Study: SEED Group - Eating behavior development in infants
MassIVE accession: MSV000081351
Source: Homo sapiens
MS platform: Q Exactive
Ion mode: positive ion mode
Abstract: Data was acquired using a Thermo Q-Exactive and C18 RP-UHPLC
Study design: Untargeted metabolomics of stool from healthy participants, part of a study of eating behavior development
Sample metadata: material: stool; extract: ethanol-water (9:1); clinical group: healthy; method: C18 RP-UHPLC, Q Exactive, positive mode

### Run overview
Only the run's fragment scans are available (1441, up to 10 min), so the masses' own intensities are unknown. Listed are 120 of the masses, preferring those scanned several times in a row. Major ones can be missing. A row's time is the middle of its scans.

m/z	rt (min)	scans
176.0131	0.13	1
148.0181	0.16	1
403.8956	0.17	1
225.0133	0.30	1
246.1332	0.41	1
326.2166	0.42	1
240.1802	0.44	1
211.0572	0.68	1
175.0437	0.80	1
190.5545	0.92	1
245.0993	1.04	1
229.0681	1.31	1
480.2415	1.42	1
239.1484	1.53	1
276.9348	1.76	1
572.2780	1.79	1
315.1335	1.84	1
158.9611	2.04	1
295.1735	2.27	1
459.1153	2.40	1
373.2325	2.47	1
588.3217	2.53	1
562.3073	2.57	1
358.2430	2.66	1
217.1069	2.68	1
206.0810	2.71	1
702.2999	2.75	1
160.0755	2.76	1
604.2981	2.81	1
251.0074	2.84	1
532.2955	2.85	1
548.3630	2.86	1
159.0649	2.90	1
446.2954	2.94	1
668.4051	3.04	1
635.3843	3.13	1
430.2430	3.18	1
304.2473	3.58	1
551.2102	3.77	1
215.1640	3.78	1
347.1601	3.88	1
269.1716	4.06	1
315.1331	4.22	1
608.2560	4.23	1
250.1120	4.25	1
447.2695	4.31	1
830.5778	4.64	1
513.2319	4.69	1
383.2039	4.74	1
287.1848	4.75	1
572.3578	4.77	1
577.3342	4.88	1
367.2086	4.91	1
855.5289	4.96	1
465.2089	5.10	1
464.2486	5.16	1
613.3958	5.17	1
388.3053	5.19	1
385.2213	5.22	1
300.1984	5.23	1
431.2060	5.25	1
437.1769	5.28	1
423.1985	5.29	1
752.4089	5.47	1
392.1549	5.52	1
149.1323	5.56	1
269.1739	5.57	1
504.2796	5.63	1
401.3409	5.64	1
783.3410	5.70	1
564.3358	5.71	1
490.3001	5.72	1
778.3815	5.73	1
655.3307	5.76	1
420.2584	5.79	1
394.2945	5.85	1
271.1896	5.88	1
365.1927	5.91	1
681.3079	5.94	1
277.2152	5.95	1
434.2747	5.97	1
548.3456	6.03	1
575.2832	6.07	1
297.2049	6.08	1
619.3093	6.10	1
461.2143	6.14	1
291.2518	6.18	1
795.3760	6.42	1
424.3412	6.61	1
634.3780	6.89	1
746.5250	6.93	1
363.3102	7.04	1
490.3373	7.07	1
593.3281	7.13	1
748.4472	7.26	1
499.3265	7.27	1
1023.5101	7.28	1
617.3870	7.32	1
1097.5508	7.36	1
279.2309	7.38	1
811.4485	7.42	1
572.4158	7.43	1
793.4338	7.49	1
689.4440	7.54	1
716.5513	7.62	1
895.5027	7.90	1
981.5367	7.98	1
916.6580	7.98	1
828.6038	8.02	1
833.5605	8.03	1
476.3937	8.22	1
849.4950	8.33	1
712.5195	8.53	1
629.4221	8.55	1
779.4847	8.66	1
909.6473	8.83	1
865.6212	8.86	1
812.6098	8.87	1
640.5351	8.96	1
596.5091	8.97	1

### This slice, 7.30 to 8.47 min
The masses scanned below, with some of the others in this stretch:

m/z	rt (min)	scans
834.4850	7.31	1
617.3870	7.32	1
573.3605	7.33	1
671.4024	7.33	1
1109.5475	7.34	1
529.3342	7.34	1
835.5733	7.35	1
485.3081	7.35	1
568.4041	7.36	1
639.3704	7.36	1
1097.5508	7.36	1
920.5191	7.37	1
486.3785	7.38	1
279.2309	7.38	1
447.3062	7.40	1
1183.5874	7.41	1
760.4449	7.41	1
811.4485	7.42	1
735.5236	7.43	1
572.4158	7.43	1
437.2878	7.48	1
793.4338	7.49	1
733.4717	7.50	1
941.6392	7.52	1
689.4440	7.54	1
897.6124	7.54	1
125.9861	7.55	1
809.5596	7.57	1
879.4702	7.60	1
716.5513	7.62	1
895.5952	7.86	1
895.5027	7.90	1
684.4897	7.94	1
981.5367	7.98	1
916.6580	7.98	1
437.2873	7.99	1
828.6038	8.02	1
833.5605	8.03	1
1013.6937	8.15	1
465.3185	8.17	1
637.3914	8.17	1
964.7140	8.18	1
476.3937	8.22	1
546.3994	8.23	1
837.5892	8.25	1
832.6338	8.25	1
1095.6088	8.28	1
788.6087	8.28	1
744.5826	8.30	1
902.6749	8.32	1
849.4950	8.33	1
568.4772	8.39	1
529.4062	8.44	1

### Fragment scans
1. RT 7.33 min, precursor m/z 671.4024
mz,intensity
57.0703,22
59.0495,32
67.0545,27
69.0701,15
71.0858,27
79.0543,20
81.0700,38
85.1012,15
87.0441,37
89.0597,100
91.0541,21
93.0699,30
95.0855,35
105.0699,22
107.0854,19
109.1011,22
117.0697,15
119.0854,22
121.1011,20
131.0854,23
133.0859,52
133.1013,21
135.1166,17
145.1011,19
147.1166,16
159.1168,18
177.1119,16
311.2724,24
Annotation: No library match. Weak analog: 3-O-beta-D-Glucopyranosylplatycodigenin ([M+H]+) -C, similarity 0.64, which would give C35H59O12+. No formula scored well. Low-mass fragments fit 159.1168 C12H15+, 147.1166 C11H15+, 145.1011 C11H13+, 135.1166 C10H15+, 131.0854 C10H11+, 121.1011 C9H13+, 119.0854 C9H11+, 117.0697 C9H9+, 109.1011 C8H13+, 107.0854 C8H11+, 105.0699 C8H9+, 95.0855 C7H11+, 93.0699 C7H9+, 91.0541 C7H7+, 89.0597 C4H9O2+, 87.0441 C4H7O2+, 85.1012 C6H13+, 81.0700 C6H9+, 79.0543 C6H7+, 71.0858 C5H11+, 69.0701 C5H9+, 67.0545 C5H7+, 59.0495 C3H7O+, 57.0703 C4H9+. Commonly read as 91.0541 (benzyl or tropylium), 89.0597 (polyethylene glycol unit), though other structures fit.

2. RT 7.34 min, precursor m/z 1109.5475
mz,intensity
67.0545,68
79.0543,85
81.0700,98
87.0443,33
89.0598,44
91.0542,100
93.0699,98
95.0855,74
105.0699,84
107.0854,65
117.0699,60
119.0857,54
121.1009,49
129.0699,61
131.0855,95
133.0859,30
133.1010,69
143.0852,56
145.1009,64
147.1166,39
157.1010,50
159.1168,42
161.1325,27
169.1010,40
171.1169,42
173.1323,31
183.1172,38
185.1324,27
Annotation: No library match. No formula scored well. Low-mass fragments fit 173.1323 C13H17+, 171.1169 C13H15+, 169.1010 C13H13+, 161.1325 C12H17+, 159.1168 C12H15+, 157.1010 C12H13+, 147.1166 C11H15+, 145.1009 C11H13+, 143.0852 C11H11+, 131.0855 C10H11+, 129.0699 C10H9+, 121.1009 C9H13+, 119.0857 C9H11+, 117.0699 C9H9+, 107.0854 C8H11+, 105.0699 C8H9+, 95.0855 C7H11+, 93.0699 C7H9+, 91.0542 C7H7+, 89.0598 C4H9O2+, 87.0443 C4H7O2+, 81.0700 C6H9+, 79.0543 C6H7+, 67.0545 C5H7+. Commonly read as 91.0542 (benzyl or tropylium), 89.0598 (polyethylene glycol unit), though other structures fit.

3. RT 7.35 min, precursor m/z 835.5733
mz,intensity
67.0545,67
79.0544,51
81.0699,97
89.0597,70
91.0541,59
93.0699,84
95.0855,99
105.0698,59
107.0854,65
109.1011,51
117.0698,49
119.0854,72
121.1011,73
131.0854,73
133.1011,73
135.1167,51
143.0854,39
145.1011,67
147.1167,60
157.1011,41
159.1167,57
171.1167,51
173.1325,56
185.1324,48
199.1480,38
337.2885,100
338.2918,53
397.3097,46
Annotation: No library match. No formula scored well. Low-mass fragments fit 173.1325 C13H17+, 171.1167 C13H15+, 159.1167 C12H15+, 157.1011 C12H13+, 147.1167 C11H15+, 145.1011 C11H13+, 143.0854 C11H11+, 135.1167 C10H15+, 131.0854 C10H11+, 121.1011 C9H13+, 119.0854 C9H11+, 117.0698 C9H9+, 109.1011 C8H13+, 107.0854 C8H11+, 105.0698 C8H9+, 95.0855 C7H11+, 93.0699 C7H9+, 91.0541 C7H7+, 89.0597 C4H9O2+, 81.0699 C6H9+, 79.0544 C6H7+, 67.0545 C5H7+. Commonly read as 91.0541 (benzyl or tropylium), 89.0597 (polyethylene glycol unit), though other structures fit.

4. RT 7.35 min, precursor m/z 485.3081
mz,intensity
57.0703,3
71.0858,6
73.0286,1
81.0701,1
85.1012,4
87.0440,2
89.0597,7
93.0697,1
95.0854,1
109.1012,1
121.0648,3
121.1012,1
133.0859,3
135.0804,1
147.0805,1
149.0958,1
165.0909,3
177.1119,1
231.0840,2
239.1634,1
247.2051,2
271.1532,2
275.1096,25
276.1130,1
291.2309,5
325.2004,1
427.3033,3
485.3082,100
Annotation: Ion C24H46NaO8+, likely [M+Na]+ of C24H46O8; structure open.
Chance of each structure for C24H46O8 [M+Na]+:
  CCCCCCCCCCCCCC(=O)OCCOCCOCCOCCOCC(=O)O (in silico): 0.15
  something else: 0.85
Annotated peaks:
  57.0703 C4H9+
  71.0858 C5H11+
  81.0701 C6H9+
  85.1012 C6H13+
  87.0440 C4H7O2+
  89.0597 C4H9O2+
  95.0854 C7H11+
  121.0648 C8H9O+
  147.0805 C10H11O+
  149.0958 C10H13O+
  165.0909 C10H13O2+
  231.0840 C8H16NaO6+
  247.2051 C17H27O+
  271.1532 C14H23O5+
  275.1096 C10H20NaO7+
  485.3082 C24H46NaO8+ (precursor)

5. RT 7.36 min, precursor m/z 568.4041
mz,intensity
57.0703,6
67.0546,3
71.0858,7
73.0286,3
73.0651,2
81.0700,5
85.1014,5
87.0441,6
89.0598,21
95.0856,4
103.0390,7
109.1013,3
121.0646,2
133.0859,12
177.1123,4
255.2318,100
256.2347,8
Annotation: Tentative composition C28H58NO10+. Another ion of the same compound would help confirm this.
Annotated peaks:
  57.0703 C4H9+
  71.0858 C5H11+
  81.0700 C6H9+
  85.1014 C6H13+
  87.0441 C4H7O2+
  89.0598 C4H9O2+
  103.0390 C4H7O3+
  255.2318 C16H31O2+

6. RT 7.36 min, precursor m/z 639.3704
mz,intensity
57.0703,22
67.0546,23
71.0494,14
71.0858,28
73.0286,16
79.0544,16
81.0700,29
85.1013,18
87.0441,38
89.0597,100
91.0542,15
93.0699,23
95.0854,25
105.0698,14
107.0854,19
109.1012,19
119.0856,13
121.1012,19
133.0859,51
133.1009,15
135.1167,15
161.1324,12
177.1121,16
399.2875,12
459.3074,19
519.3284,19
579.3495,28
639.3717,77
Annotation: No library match. Tentative formulas, best first: C32H56NaO11+, score 0.29. Precursor loses C2H4O2 to 579.3495, C6H12O6 to 459.3074. Low-mass fragments fit 161.1324 C12H17+, 135.1167 C10H15+, 121.1012 C9H13+, 119.0856 C9H11+, 109.1012 C8H13+, 107.0854 C8H11+, 105.0698 C8H9+, 95.0854 C7H11+, 93.0699 C7H9+, 91.0542 C7H7+, 89.0597 C4H9O2+, 87.0441 C4H7O2+, 85.1013 C6H13+, 81.0700 C6H9+, 79.0544 C6H7+, 73.0286 C3H5O2+, 71.0858 C5H11+, 71.0494 C4H7O+, 67.0546 C5H7+, 57.0703 C4H9+. Commonly read as 89.0597 (polyethylene glycol unit), though other structures fit.

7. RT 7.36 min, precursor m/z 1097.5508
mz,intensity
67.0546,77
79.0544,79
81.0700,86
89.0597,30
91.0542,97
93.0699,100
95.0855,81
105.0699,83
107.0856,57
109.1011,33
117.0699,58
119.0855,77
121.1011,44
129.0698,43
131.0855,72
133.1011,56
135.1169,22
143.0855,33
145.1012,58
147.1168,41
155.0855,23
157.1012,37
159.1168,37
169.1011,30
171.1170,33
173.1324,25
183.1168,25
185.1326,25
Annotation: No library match. No formula scored well. Low-mass fragments fit 173.1324 C13H17+, 171.1170 C13H15+, 169.1011 C13H13+, 159.1168 C12H15+, 157.1012 C12H13+, 155.0855 C12H11+, 147.1168 C11H15+, 145.1012 C11H13+, 143.0855 C11H11+, 135.1169 C10H15+, 131.0855 C10H11+, 129.0698 C10H9+, 121.1011 C9H13+, 119.0855 C9H11+, 117.0699 C9H9+, 109.1011 C8H13+, 107.0856 C8H11+, 105.0699 C8H9+, 95.0855 C7H11+, 93.0699 C7H9+, 91.0542 C7H7+, 89.0597 C4H9O2+, 81.0700 C6H9+, 79.0544 C6H7+, 67.0546 C5H7+. Commonly read as 91.0542 (benzyl or tropylium), 89.0597 (polyethylene glycol unit), though other structures fit.

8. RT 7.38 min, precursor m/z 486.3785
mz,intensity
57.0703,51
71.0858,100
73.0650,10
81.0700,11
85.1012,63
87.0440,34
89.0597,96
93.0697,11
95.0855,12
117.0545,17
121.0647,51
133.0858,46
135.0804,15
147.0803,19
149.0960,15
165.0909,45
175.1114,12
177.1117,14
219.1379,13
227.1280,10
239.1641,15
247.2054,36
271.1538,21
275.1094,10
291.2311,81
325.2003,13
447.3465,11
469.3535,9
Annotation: [M+NH4]+ of C27H48O6; a weak lead is CCCCCCCCCc1ccc(CCOCCOCCOCCOCCOCCO)cc1 or something close to it.
Annotated peaks:
  57.0703 C4H9+
  71.0858 C5H11+
  73.0650 C4H9O+
  81.0700 C6H9+
  85.1012 C6H13+
  87.0440 C4H7O2+
  93.0697 C7H9+
  95.0855 C7H11+
  117.0545 C5H9O3+
  121.0647 C8H9O+
  135.0804 C9H11O+
  147.0803 C10H11O+
  149.0960 C10H13O+
  165.0909 C10H13O2+
  175.1114 C12H15O+
  219.1379 C14H19O2+
  227.1280 C12H19O4+
  239.1641 C14H23O3+
  247.2054 C17H27O+
  271.1538 C14H23O5+
  469.3535 C27H49O6+ (NH3 lost)

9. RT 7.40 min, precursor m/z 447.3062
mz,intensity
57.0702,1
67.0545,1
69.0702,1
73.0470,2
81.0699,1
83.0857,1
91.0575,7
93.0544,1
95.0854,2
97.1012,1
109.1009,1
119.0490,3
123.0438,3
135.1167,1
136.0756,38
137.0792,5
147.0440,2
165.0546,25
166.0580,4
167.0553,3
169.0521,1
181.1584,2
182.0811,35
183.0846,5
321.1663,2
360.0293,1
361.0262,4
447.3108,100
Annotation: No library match. No formula scored well. Low-mass fragments fit 136.0756 C8H10NO+, 123.0438 C7H7O2+. Commonly read as 136.0756 (tyrosine immonium), though other structures fit.

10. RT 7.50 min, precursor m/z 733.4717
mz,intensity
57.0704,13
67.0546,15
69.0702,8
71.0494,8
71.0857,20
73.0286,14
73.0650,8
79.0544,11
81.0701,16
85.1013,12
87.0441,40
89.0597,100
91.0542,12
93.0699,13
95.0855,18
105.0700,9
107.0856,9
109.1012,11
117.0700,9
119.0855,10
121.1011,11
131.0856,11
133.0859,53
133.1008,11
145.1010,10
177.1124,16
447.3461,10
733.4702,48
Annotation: Tentative composition C36H70NaO13+. Another ion of the same compound would help confirm this.
Annotated peaks:
  57.0704 C4H9+
  67.0546 C5H7+
  69.0702 C5H9+
  71.0494 C4H7O+
  71.0857 C5H11+
  73.0286 C3H5O2+
  73.0650 C4H9O+
  79.0544 C6H7+
  81.0701 C6H9+
  85.1013 C6H13+
  87.0441 C4H7O2+
  89.0597 C4H9O2+
  91.0542 C7H7+
  93.0699 C7H9+
  95.0855 C7H11+
  105.0700 C8H9+
  107.0856 C8H11+
  109.1012 C8H13+
  117.0700 C9H9+
  119.0855 C9H11+
  121.1011 C9H13+
  131.0856 C10H11+
  145.1010 C11H13+
  177.1124 C8H17O4+
  447.3461 C26H48NaO4+
  733.4702 C36H70NaO13+ (precursor)

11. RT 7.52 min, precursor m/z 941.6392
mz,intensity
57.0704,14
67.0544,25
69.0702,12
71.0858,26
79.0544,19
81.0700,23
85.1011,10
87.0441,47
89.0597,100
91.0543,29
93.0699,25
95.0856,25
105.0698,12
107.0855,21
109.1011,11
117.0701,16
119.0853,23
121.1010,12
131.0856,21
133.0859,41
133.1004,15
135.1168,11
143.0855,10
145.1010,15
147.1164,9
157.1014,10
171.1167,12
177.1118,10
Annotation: Ion C46H94NaO17+, likely [M+Na]+ of C46H94O17; structure open. Another ion of the same compound would help confirm this.
Annotated peaks:
  57.0704 C4H9+
  67.0544 C5H7+
  69.0702 C5H9+
  71.0858 C5H11+
  79.0544 C6H7+
  81.0700 C6H9+
  85.1011 C6H13+
  87.0441 C4H7O2+
  89.0597 C4H9O2+
  91.0543 C7H7+
  93.0699 C7H9+
  95.0856 C7H11+
  105.0698 C8H9+
  107.0855 C8H11+
  109.1011 C8H13+
  117.0701 C9H9+
  119.0853 C9H11+
  121.1010 C9H13+
  131.0856 C10H11+
  135.1168 C10H15+
  143.0855 C11H11+
  145.1010 C11H13+
  147.1164 C11H15+
  157.1014 C12H13+
  171.1167 C13H15+
  177.1118 C8H17O4+

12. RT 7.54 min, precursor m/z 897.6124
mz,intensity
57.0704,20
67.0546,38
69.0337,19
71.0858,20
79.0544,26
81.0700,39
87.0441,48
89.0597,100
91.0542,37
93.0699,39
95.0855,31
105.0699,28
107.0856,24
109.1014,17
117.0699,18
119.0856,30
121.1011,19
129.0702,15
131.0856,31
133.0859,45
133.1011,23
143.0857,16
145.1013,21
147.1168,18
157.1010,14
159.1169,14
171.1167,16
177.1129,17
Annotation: Ion C44H90NaO16+, likely [M+Na]+ of C44H90O16; structure open. Another ion of the same compound would help confirm this.
Annotated peaks:
  57.0704 C4H9+
  67.0546 C5H7+
  69.0337 C4H5O+
  71.0858 C5H11+
  79.0544 C6H7+
  81.0700 C6H9+
  87.0441 C4H7O2+
  89.0597 C4H9O2+
  91.0542 C7H7+
  93.0699 C7H9+
  95.0855 C7H11+
  105.0699 C8H9+
  107.0856 C8H11+
  109.1014 C8H13+
  117.0699 C9H9+
  119.0856 C9H11+
  121.1011 C9H13+
  129.0702 C10H9+
  131.0856 C10H11+
  143.0857 C11H11+
  145.1013 C11H13+
  147.1168 C11H15+
  157.1010 C12H13+
  159.1169 C12H15+
  171.1167 C13H15+
  177.1129 C8H17O4+

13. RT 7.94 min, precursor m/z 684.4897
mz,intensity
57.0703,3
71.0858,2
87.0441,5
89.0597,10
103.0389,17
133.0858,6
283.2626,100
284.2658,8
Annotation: Likely CCCCCCCCCCCCCCCC(=O)OCCOCCOCCOCCOCCOCCOCCOCCOCC(=O)O or a close isomer (C34H66O12, [M+NH4]+). Likely class: Carboxylic acids and derivatives.
Annotated peaks:
  87.0441 C4H7O2+
  89.0597 C4H9O2+
  103.0389 C4H7O3+
  283.2626 C18H35O2+

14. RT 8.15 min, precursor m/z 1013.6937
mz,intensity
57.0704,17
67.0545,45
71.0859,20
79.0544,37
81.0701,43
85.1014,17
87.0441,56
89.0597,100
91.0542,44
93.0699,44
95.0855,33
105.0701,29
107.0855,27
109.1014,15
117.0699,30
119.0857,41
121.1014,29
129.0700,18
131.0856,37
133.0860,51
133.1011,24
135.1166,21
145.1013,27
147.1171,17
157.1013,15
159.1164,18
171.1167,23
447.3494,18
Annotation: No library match. No formula scored well. Low-mass fragments fit 171.1167 C13H15+, 159.1164 C12H15+, 157.1013 C12H13+, 147.1171 C11H15+, 145.1013 C11H13+, 135.1166 C10H15+, 131.0856 C10H11+, 129.0700 C10H9+, 121.1014 C9H13+, 119.0857 C9H11+, 117.0699 C9H9+, 109.1014 C8H13+, 107.0855 C8H11+, 105.0701 C8H9+, 95.0855 C7H11+, 93.0699 C7H9+, 91.0542 C7H7+, 89.0597 C4H9O2+, 87.0441 C4H7O2+, 85.1014 C6H13+, 81.0701 C6H9+, 79.0544 C6H7+, 71.0859 C5H11+, 67.0545 C5H7+, 57.0704 C4H9+. Commonly read as 91.0542 (benzyl or tropylium), 89.0597 (polyethylene glycol unit), though other structures fit.

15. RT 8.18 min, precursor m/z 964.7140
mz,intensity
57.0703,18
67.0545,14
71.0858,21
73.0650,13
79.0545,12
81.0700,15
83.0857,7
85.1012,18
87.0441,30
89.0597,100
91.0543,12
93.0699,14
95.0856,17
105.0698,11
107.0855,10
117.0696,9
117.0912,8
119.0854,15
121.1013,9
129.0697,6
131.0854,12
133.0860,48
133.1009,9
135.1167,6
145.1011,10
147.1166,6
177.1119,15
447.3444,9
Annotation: Ion C48H102NO17+, likely [M+NH4]+ of C48H98O17; structure open. A better scan would help confirm this.
Annotated peaks:
  57.0703 C4H9+
  67.0545 C5H7+
  71.0858 C5H11+
  73.0650 C4H9O+
  79.0545 C6H7+
  81.0700 C6H9+
  83.0857 C6H11+
  85.1012 C6H13+
  87.0441 C4H7O2+
  89.0597 C4H9O2+
  91.0543 C7H7+
  93.0699 C7H9+
  95.0856 C7H11+
  105.0698 C8H9+
  107.0855 C8H11+
  117.0696 C9H9+
  117.0912 C6H13O2+
  119.0854 C9H11+
  121.1013 C9H13+
  129.0697 C10H9+
  131.0854 C10H11+
  135.1167 C10H15+
  145.1011 C11H13+
  147.1166 C11H15+
  177.1119 C8H17O4+

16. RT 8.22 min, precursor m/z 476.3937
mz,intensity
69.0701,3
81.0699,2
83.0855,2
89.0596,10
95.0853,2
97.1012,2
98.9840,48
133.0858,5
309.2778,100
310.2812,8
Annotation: Ion C26H54NO6+, likely [M+NH4]+ of C26H50O6; structure open. Some main peaks are unassigned, so the spectrum may be mixed.

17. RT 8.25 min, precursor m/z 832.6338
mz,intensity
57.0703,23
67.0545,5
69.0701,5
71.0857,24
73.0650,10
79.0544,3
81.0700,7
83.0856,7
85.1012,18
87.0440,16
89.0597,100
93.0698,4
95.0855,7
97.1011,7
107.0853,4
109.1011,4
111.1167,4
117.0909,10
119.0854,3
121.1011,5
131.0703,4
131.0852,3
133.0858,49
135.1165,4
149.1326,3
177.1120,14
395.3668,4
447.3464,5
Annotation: [M+NH4]+ of C42H86O14; a weak lead is CCCCCCCCCCCCCCCCOCCOCCOCCOCCOCCOCCOCCOCCOCCOCCOCCOCCOCCO or something close to it.
Annotated peaks:
  57.0703 C4H9+
  67.0545 C5H7+
  69.0701 C5H9+
  71.0857 C5H11+
  73.0650 C4H9O+
  81.0700 C6H9+
  83.0856 C6H11+
  85.1012 C6H13+
  87.0440 C4H7O2+
  89.0597 C4H9O2+
  93.0698 C7H9+
  95.0855 C7H11+
  97.1011 C7H13+
  109.1011 C8H13+
  117.0909 C6H13O2+
  121.1011 C9H13+
  131.0703 C6H11O3+
  135.1165 C10H15+
  177.1120 C8H17O4+
  395.3668 C29H47+
  447.3464 C28H47O4+

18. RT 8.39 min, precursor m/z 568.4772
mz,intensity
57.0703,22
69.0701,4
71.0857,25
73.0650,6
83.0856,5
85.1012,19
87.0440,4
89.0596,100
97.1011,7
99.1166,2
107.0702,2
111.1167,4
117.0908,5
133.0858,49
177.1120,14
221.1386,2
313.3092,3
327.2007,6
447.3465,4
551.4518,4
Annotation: [M+NH4]+ of C30H62O8; a weak lead is CCCCCCCCCCCCCCCCOCCOCCOCCOCCOCCOCCOCCO or something close to it.
Annotated peaks:
  57.0703 C4H9+
  71.0857 C5H11+
  73.0650 C4H9O+
  83.0856 C6H11+
  85.1012 C6H13+
  87.0440 C4H7O2+
  97.1011 C7H13+
  117.0908 C6H13O2+
  327.2007 C14H31O8+
  551.4518 C30H63O8+ (NH3 lost)

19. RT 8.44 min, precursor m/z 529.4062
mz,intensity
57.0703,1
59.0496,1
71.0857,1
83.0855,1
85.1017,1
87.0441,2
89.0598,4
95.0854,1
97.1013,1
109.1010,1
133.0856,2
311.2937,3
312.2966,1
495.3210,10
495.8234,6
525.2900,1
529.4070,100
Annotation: The ion is C28H58NaO7+. Another ion of the same compound would help confirm this.

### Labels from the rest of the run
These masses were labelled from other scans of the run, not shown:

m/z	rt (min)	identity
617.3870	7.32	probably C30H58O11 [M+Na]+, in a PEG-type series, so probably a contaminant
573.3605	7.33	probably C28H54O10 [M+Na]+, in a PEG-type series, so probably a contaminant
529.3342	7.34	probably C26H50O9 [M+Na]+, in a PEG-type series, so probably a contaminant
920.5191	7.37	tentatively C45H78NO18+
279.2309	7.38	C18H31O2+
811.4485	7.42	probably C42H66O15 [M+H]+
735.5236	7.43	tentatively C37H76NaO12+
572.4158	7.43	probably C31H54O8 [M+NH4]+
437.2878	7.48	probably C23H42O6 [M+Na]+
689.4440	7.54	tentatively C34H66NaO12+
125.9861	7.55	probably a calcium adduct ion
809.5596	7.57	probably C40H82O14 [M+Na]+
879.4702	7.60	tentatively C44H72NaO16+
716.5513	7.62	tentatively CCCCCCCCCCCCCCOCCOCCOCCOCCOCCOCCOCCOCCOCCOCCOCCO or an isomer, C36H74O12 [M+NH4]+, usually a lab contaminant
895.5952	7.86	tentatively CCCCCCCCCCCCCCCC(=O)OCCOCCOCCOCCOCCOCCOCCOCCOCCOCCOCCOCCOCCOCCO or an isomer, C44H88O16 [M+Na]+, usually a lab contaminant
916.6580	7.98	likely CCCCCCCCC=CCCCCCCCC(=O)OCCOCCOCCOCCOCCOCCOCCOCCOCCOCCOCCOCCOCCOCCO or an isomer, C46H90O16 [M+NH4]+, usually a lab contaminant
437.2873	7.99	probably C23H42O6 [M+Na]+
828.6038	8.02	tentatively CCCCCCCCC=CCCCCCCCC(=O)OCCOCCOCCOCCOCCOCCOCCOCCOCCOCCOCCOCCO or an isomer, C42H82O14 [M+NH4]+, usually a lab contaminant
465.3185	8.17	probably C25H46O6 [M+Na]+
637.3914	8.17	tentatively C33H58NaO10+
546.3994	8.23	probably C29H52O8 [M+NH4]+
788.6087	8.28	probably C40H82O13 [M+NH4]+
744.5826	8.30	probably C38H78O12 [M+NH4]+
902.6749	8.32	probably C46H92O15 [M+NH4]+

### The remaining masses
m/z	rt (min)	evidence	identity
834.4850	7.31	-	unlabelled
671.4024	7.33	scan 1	unlabelled
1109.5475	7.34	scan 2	unlabelled
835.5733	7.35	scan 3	unlabelled
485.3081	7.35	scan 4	probably C24H46O8 [M+Na]+, in a PEG-type series, so probably a contaminant
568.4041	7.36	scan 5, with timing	probably [M+NH4]+ of the molecule that gives 573.3605 (C28H54O10), in a PEG-type series, so probably a contaminant
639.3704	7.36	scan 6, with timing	probably [M+2Na-H]+ of the molecule that gives 617.3870 (C30H58O11), in a PEG-type series, so probably a contaminant
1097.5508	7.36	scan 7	unlabelled
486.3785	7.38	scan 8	tentatively CCCCCCCCCc1ccc(CCOCCOCCOCCOCCOCCO)cc1 or an isomer, C27H48O6 [M+NH4]+, usually a lab contaminant
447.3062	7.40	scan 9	unlabelled
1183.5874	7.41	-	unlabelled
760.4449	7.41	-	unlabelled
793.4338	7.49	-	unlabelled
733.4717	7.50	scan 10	tentatively C36H70NaO13+
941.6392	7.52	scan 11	probably C46H94O17 [M+Na]+
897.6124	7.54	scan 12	probably C44H90O16 [M+Na]+
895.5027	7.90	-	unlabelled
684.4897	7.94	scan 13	likely CCCCCCCCCCCCCCCC(=O)OCCOCCOCCOCCOCCOCCOCCOCCOCC(=O)O or an isomer, C34H66O12 [M+NH4]+, usually a lab contaminant
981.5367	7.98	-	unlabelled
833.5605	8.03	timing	probably [M+Na]+ of the molecule that gives 828.6038 (C42H82O14), usually a lab contaminant
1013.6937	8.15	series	likely a PEG-type polymer or detergent, one of a series with steps of C2H4O
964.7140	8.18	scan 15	probably C48H98O17 [M+NH4]+
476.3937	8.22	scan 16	probably C26H50O6 [M+NH4]+ (the spectrum may be mixed)
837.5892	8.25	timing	probably [M+Na]+ of the molecule that gives 832.6338 (C42H86O14), usually a lab contaminant
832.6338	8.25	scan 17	tentatively CCCCCCCCCCCCCCCCOCCOCCOCCOCCOCCOCCOCCOCCOCCOCCOCCOCCOCCO or an isomer, C42H86O14 [M+NH4]+, usually a lab contaminant
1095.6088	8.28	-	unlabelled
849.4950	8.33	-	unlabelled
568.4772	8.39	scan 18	tentatively CCCCCCCCCCCCCCCCOCCOCCOCCOCCOCCOCCOCCO or an isomer, C30H62O8 [M+NH4]+, usually a lab contaminant
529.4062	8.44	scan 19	probably C28H58NaO7+

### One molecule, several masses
- At 7.32 min, 2 masses probably come from one molecule, C30H58O11, in a PEG-type series, so probably a contaminant: 617.3870 [M+Na]+ and 639.3704 [M+2Na-H]+.
- At 7.33 min, 2 masses probably come from one molecule, C28H54O10, in a PEG-type series, so probably a contaminant: 573.3605 [M+Na]+ and 568.4041 [M+NH4]+.
- At 8.02 min, 2 masses probably come from one molecule, tentatively CCCCCCCCC=CCCCCCCCC(=O)OCCOCCOCCOCCOCCOCCOCCOCCOCCOCCOCCOCCO or an isomer (C42H82O14), usually a lab contaminant: 828.6038 [M+NH4]+ and 833.5605 [M+Na]+.
- At 8.25 min, 2 masses probably come from one molecule, tentatively CCCCCCCCCCCCCCCCOCCOCCOCCOCCOCCOCCOCCOCCOCCOCCOCCOCCOCCO or an isomer (C42H86O14), usually a lab contaminant: 832.6338 [M+NH4]+ and 837.5892 [M+Na]+.